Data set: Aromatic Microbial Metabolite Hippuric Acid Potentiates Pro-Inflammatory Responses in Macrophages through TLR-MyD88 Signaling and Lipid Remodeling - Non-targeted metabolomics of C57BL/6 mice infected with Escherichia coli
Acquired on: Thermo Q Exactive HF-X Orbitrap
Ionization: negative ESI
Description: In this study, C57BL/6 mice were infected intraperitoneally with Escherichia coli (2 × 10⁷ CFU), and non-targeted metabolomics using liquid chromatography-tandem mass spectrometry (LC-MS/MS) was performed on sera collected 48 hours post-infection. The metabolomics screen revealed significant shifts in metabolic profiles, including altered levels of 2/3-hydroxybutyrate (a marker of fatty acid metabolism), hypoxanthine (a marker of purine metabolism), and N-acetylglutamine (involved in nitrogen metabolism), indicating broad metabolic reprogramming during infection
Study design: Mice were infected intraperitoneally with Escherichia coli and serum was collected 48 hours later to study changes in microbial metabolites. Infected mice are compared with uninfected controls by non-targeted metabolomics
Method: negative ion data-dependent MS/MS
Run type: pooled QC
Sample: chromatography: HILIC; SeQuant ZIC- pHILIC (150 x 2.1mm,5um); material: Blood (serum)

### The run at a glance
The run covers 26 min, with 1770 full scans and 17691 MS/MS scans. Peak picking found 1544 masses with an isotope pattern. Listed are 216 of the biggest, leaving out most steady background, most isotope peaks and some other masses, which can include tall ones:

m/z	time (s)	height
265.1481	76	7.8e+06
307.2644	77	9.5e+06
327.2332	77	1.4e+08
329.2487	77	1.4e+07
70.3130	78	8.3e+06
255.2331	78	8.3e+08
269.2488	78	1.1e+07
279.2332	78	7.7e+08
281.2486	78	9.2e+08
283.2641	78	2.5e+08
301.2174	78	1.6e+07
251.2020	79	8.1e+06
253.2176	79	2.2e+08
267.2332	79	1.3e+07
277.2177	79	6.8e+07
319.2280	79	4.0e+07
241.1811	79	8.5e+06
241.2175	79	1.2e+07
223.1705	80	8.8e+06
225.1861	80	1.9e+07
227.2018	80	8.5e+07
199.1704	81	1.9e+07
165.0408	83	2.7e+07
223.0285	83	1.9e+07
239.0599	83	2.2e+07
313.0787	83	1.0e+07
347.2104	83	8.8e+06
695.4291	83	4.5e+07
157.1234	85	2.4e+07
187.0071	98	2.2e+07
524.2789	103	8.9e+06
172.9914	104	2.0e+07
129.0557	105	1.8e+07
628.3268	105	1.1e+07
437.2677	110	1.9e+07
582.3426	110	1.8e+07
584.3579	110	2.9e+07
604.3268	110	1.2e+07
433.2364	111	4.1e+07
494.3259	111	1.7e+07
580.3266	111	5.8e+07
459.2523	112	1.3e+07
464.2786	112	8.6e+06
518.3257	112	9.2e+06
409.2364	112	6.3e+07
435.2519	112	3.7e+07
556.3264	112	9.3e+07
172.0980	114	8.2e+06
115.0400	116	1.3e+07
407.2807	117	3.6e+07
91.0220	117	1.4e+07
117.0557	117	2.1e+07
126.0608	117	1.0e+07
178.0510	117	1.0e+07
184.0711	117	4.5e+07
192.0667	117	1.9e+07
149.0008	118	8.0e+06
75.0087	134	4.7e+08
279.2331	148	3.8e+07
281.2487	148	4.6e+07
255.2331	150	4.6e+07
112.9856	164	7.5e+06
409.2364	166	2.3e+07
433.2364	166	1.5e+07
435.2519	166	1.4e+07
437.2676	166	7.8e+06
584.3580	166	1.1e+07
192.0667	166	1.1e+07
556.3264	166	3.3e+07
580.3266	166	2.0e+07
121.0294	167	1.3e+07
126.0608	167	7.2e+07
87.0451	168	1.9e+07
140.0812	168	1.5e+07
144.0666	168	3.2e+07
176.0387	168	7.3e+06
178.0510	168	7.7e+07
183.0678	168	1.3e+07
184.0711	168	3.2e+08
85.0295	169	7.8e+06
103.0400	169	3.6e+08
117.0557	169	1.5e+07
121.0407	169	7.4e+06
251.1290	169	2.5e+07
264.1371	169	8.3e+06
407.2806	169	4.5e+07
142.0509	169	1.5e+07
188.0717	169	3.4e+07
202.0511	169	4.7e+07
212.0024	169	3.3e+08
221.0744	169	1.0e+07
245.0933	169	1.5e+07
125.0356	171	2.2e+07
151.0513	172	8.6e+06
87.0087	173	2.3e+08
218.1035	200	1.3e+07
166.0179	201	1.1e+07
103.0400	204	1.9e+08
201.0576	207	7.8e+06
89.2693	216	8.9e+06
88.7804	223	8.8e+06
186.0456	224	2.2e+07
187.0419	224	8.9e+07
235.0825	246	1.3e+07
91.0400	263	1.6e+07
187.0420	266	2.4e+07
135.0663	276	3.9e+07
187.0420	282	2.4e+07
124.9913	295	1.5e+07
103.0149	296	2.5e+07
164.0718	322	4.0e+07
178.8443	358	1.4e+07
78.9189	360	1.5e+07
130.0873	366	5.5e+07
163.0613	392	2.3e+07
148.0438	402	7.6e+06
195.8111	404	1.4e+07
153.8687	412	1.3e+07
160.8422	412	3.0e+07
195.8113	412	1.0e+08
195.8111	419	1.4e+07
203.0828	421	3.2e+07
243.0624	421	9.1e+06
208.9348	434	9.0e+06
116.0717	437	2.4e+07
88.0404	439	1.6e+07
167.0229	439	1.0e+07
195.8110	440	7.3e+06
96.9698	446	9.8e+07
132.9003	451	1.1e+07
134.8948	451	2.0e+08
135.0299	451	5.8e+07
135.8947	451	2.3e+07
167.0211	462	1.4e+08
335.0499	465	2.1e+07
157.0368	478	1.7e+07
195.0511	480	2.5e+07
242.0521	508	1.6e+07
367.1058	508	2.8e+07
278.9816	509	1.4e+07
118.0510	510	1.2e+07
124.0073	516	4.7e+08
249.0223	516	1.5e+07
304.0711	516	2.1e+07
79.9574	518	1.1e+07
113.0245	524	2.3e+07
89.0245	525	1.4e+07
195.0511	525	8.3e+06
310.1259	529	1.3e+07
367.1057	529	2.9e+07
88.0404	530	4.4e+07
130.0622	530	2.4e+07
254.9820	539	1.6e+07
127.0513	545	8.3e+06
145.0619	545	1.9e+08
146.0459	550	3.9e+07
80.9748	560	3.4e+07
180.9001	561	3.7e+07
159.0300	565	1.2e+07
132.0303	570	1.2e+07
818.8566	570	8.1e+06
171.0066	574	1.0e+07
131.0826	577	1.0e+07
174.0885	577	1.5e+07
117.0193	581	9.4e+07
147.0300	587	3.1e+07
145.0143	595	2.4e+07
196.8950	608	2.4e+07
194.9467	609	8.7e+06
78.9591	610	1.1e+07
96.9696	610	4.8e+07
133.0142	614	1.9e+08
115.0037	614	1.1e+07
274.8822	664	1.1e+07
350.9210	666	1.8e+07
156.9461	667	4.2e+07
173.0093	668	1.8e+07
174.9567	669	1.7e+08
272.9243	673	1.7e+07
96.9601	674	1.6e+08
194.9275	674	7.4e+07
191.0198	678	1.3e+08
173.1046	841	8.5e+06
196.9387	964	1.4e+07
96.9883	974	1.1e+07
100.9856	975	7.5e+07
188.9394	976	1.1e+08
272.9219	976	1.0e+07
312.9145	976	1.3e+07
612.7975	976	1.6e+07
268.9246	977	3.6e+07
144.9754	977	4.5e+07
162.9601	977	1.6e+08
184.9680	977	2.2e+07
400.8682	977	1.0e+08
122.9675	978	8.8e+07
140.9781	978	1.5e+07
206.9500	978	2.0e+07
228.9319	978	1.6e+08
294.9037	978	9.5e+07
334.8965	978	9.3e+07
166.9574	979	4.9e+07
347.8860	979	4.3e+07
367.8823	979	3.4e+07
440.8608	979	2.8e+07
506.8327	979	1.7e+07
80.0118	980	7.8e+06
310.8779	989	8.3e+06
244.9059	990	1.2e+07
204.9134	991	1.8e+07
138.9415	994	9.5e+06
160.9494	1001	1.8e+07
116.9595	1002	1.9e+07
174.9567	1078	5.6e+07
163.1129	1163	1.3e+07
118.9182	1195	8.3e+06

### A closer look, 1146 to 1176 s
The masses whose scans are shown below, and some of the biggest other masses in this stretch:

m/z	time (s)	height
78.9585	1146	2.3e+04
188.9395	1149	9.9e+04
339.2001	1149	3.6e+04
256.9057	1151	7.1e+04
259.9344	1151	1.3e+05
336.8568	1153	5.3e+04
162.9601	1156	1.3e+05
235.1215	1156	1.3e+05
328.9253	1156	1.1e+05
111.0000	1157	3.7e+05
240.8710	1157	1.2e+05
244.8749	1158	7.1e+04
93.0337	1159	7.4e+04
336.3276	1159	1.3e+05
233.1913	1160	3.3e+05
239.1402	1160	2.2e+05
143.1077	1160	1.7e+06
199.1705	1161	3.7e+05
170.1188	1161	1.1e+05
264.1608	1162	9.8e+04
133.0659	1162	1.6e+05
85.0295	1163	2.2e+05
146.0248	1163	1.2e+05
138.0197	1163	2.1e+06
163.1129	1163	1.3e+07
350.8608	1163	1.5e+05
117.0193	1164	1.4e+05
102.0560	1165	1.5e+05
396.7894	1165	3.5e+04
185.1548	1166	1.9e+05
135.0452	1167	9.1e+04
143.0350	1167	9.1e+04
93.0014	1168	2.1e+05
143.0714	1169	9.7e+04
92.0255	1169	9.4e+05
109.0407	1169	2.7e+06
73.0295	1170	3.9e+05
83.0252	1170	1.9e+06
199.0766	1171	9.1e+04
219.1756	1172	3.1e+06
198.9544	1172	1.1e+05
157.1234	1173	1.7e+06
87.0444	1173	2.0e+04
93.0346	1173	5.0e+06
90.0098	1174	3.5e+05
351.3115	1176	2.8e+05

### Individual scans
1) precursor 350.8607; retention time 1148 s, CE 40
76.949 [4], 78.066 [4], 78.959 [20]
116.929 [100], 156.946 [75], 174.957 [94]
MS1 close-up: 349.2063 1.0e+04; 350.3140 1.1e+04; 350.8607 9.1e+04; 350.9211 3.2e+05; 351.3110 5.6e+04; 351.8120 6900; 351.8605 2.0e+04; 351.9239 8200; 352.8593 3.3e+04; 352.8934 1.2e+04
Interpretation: Likely inorganic or metal-containing ion. Confidence 0.80. The spectrum may be mixed.

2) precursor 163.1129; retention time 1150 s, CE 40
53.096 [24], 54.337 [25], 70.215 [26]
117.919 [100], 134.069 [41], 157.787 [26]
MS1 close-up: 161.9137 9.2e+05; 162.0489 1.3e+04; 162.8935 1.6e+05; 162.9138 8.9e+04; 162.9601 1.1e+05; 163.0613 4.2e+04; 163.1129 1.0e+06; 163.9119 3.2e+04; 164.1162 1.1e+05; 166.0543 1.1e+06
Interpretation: Composition C11H15O-; not identified further. A better scan would help confirm this. Much of the strong signal is not assigned to this ion.

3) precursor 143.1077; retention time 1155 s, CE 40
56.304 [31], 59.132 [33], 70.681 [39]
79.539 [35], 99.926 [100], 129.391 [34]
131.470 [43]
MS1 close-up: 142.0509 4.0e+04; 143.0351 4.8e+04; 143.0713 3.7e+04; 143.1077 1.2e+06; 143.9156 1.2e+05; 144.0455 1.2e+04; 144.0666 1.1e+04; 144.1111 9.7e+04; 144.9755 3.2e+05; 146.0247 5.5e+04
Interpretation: Composition C8H15O2-; not identified further. A better scan would help confirm this. Much of the strong signal is not assigned to this ion.

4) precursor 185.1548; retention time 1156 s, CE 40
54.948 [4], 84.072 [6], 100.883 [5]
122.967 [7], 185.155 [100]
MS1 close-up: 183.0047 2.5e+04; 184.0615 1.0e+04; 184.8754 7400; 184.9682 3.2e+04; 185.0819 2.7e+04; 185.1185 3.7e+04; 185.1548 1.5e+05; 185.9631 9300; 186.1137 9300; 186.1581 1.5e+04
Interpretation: Composition C11H21O2-; not identified further.

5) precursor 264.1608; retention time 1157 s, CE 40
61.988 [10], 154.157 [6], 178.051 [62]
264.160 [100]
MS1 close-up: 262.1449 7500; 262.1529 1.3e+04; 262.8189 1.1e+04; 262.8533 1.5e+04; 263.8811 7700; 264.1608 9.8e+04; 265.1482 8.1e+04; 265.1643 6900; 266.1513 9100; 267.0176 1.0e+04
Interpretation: Ion formula probably C15H22NO3-. Confidence 0.79.
Fragment ions: m/z 264.160 precursor | m/z 178.051 C9H8NO3- (C6H14 lost)

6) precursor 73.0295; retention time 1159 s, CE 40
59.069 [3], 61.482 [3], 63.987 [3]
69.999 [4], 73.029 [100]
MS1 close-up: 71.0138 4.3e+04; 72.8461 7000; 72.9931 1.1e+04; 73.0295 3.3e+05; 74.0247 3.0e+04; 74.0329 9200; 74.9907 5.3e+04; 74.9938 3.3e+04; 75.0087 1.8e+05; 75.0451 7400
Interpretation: Ion formula probably C3H5O2-.

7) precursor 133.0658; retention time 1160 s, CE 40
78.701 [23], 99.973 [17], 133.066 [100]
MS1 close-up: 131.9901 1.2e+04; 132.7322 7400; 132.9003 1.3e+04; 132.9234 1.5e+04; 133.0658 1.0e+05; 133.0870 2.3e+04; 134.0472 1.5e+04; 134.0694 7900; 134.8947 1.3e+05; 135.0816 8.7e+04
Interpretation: Composition C9H9O-; not identified further. Possibly formed in the source.

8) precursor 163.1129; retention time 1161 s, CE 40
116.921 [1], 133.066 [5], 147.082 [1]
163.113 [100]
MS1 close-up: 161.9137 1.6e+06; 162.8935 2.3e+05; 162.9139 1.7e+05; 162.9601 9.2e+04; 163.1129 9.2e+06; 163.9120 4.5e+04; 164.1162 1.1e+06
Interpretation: Likely formula C11H16O ([M-H]-, ion C11H15O-). Confidence 0.99.
Fragment ions: m/z 163.113 precursor | m/z 147.082 C10H11O- (CH4 lost) | m/z 133.066 C9H9O- (C2H6 lost)
Chance of each structure for C11H16O [M-H]-: 4-tert-Amylphenol, CCC(C)(C)c1ccc(O)cc1, p=16% | 3-butan-2-yl-4-methylphenol, CCC(C)c1cc(O)ccc1C, p=4% | 4-butan-2-yl-2-methylphenol, CCC(C)c1ccc(O)c(C)c1, p=3% | 4-butan-2-yl-3-methylphenol, CCC(C)c1ccc(O)cc1C, p=3% | none of these, p=74%

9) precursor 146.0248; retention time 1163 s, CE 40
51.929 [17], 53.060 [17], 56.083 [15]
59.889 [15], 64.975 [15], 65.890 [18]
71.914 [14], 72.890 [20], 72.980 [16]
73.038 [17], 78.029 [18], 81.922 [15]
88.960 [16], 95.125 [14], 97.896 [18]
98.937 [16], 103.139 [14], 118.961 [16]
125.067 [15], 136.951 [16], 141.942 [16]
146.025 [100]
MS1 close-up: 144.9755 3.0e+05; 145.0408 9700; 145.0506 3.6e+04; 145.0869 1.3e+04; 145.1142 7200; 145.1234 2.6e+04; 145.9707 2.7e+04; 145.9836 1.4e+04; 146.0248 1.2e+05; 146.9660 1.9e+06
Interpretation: Ion formula probably C8H4NO2-. Much of the strong signal is not assigned to this ion.

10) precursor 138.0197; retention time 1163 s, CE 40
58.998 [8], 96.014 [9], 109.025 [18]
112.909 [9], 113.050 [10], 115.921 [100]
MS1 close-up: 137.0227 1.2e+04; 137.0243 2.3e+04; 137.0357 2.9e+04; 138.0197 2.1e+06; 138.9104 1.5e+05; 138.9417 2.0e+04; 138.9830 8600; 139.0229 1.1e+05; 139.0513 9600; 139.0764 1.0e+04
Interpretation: Likely formula C6H5NO3 ([M-H]-, ion C6H4NO3-). Much of the strong signal is not assigned to this ion.

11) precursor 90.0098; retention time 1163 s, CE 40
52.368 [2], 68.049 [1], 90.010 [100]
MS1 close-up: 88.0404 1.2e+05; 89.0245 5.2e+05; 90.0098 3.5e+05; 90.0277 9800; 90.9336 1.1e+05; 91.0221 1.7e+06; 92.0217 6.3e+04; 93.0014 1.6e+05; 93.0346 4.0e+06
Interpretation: Ion formula probably C4N3-. Another ion of the same compound would help confirm this.

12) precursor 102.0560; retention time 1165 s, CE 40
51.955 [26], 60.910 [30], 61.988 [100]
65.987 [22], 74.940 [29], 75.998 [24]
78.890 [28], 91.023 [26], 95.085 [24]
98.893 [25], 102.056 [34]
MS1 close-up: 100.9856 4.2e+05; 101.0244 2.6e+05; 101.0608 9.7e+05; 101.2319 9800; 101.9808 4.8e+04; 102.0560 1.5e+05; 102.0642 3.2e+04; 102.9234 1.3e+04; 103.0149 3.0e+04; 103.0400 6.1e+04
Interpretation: Ion formula probably C4H8NO2-. A better scan would help confirm this. Much of the strong signal is not assigned to this ion.

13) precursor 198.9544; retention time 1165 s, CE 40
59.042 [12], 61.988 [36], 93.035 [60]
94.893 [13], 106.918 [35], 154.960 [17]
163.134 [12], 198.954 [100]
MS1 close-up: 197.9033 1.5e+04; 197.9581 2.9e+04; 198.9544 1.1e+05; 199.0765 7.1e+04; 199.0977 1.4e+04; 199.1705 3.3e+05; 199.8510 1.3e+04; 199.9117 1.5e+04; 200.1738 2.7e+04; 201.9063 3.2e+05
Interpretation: No annotation. The spectrum may be mixed.

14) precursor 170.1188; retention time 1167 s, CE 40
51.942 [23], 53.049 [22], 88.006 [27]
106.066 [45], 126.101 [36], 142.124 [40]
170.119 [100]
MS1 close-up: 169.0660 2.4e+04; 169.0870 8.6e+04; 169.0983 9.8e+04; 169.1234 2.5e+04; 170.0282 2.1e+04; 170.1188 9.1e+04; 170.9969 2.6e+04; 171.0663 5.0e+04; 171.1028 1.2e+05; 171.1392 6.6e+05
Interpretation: Likely formula C9H17NO2 ([M-H]-, ion C9H16NO2-).

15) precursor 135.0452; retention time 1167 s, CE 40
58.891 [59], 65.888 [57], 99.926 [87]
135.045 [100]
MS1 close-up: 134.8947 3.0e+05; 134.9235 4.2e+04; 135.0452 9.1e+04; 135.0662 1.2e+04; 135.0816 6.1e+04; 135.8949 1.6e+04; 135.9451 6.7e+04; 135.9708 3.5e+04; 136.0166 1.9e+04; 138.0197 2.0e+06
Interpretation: Ion formula probably C8H7O2-. The spectrum may be mixed.

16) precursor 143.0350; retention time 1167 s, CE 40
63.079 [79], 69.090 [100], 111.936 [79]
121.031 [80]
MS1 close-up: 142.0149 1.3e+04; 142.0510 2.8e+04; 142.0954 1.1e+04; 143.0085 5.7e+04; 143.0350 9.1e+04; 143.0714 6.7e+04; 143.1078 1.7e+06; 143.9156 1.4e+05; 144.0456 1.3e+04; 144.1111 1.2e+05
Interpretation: Composition C6H7O4-; not identified further. The spectrum may be mixed.

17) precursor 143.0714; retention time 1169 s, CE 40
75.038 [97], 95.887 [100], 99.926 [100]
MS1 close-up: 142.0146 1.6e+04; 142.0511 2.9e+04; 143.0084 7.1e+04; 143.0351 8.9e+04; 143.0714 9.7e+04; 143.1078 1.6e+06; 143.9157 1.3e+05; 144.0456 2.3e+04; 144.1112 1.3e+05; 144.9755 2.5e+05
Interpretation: Composition C7H11O3-; not identified further. The spectrum may be mixed.

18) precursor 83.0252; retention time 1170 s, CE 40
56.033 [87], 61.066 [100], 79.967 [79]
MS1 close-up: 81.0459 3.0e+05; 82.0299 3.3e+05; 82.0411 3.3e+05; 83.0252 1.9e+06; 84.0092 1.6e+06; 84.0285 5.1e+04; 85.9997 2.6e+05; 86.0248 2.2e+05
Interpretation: Ion formula probably C3H3N2O-. Much of the strong signal is not assigned to this ion.

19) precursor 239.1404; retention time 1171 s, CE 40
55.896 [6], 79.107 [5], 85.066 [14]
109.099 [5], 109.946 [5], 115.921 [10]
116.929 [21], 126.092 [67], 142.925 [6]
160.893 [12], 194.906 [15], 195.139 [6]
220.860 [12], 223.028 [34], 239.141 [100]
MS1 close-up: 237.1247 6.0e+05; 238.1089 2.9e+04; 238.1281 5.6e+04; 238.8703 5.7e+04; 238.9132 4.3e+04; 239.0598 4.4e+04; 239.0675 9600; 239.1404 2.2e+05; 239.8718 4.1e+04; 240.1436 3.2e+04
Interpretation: Not annotated.

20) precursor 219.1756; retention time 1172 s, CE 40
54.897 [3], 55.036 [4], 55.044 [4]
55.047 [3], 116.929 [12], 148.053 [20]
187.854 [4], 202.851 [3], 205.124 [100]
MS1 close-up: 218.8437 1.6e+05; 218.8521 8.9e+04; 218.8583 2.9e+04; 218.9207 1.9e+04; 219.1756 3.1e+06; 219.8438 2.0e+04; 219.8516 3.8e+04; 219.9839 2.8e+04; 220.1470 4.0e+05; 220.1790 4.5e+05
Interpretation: Ion formula probably C15H23O-. Much of the strong signal is not assigned to this ion.

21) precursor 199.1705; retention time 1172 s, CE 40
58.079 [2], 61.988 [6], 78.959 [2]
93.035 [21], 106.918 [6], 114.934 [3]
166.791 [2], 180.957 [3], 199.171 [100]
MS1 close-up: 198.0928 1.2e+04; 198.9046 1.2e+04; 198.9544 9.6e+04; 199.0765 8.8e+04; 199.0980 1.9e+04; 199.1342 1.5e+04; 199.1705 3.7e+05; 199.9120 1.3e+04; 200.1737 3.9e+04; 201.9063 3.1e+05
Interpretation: Composition C12H23O2-; not identified further.

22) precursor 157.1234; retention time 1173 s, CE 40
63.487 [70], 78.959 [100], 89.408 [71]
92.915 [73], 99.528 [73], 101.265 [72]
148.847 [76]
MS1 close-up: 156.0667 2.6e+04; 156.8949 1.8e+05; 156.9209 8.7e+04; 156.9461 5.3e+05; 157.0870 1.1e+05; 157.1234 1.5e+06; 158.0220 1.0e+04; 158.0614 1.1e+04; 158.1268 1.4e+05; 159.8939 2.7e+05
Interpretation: Composition C9H17O2-; not identified further. Much of the strong signal is not assigned to this ion.

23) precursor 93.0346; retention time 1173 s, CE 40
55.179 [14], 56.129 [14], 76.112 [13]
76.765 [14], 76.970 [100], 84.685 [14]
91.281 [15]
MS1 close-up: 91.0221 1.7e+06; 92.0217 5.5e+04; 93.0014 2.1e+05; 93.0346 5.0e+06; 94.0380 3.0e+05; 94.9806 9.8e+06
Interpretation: Ion formula probably C6H5O-. A better scan would help confirm this. Much of the strong signal is not assigned to this ion.

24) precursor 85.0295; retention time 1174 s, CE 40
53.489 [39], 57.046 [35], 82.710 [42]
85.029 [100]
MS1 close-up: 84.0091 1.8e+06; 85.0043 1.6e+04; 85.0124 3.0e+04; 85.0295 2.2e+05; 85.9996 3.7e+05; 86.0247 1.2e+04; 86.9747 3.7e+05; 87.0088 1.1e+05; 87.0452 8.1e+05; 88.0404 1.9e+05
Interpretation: Ion formula probably C4H5O2-. Another ion of the same compound would help confirm this. Much of the strong signal is not assigned to this ion.

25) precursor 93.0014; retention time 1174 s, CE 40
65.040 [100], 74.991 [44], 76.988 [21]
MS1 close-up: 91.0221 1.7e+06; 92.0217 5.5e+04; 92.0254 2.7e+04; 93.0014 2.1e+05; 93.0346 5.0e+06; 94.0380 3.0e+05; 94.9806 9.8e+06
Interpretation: Ion formula probably C2H5O2S-. Another ion of the same compound would help confirm this. The spectrum may be mixed.

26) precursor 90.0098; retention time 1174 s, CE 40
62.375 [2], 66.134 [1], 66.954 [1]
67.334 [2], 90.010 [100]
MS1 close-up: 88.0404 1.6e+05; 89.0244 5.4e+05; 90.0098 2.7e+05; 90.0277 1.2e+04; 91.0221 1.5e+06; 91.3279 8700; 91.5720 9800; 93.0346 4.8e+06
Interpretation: Ion formula probably C4N3-. Another ion of the same compound would help confirm this.

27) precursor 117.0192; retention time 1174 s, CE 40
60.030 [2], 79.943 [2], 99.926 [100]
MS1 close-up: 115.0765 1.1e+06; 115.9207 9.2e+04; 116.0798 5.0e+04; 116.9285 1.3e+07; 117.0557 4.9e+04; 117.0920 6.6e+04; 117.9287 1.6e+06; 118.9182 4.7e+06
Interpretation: Ion formula probably C4H5O4-. The spectrum may be mixed.

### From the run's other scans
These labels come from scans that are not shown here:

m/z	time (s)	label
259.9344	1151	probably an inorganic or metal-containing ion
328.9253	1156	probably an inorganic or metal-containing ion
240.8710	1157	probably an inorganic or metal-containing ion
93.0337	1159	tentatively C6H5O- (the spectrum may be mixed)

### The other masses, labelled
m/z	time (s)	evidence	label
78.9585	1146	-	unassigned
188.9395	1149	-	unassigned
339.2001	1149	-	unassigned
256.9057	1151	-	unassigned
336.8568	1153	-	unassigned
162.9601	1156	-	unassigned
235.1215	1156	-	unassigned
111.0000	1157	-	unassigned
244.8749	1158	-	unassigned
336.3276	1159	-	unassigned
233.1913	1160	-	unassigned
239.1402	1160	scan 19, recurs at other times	unassigned (perhaps background, or a peak's tail)
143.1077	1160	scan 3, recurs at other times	probably C8H15O2- (the spectrum may be mixed) (perhaps background, or a peak's tail)
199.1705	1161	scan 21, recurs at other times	probably C12H23O2- (perhaps background, or a peak's tail)
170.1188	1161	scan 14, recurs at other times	probably C9H17NO2 [M-H]- (perhaps background, or a peak's tail)
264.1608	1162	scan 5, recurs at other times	tentatively C15H22NO3- (perhaps background, or a peak's tail)
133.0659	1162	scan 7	probably C9H9O-
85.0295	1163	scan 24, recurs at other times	tentatively C4H5O2- (the spectrum may be mixed) (perhaps background, or a peak's tail)
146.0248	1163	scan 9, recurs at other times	tentatively C8H4NO2- (the spectrum may be mixed) (perhaps background, or a peak's tail)
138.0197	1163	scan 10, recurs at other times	probably C6H5NO3 [M-H]- (the spectrum may be mixed) (perhaps background, or a peak's tail)
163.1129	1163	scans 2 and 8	probably C11H16O [M-H]-
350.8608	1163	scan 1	probably an inorganic or metal-containing ion
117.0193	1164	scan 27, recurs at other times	tentatively C4H5O4- (the spectrum may be mixed) (perhaps background, or a peak's tail)
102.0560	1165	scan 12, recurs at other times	tentatively C4H8NO2- (the spectrum may be mixed) (perhaps background, or a peak's tail)
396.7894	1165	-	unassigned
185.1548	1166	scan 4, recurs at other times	probably C11H21O2- (perhaps background, or a peak's tail)
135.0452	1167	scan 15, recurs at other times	tentatively C8H7O2- (the spectrum may be mixed) (perhaps background, or a peak's tail)
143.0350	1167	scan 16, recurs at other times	probably C6H7O4- (the spectrum may be mixed) (perhaps background, or a peak's tail)
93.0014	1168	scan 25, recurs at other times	tentatively C2H5O2S- (the spectrum may be mixed) (perhaps background, or a peak's tail)
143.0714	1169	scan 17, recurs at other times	probably C7H11O3- (the spectrum may be mixed) (perhaps background, or a peak's tail)
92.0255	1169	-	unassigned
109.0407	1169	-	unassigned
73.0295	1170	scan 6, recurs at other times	tentatively C3H5O2- (perhaps background, or a peak's tail)
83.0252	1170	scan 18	tentatively C3H3N2O- (the spectrum may be mixed)
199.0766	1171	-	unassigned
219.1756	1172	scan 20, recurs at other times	tentatively C15H23O- (the spectrum may be mixed) (perhaps background, or a peak's tail)
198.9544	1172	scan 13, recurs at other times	unassigned (perhaps background, or a peak's tail)
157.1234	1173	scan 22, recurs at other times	probably C9H17O2- (the spectrum may be mixed) (perhaps background, or a peak's tail)
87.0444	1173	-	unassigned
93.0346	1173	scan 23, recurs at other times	tentatively C6H5O- (the spectrum may be mixed) (perhaps background, or a peak's tail)
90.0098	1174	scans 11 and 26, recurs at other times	tentatively C4N3- (perhaps background, or a peak's tail)
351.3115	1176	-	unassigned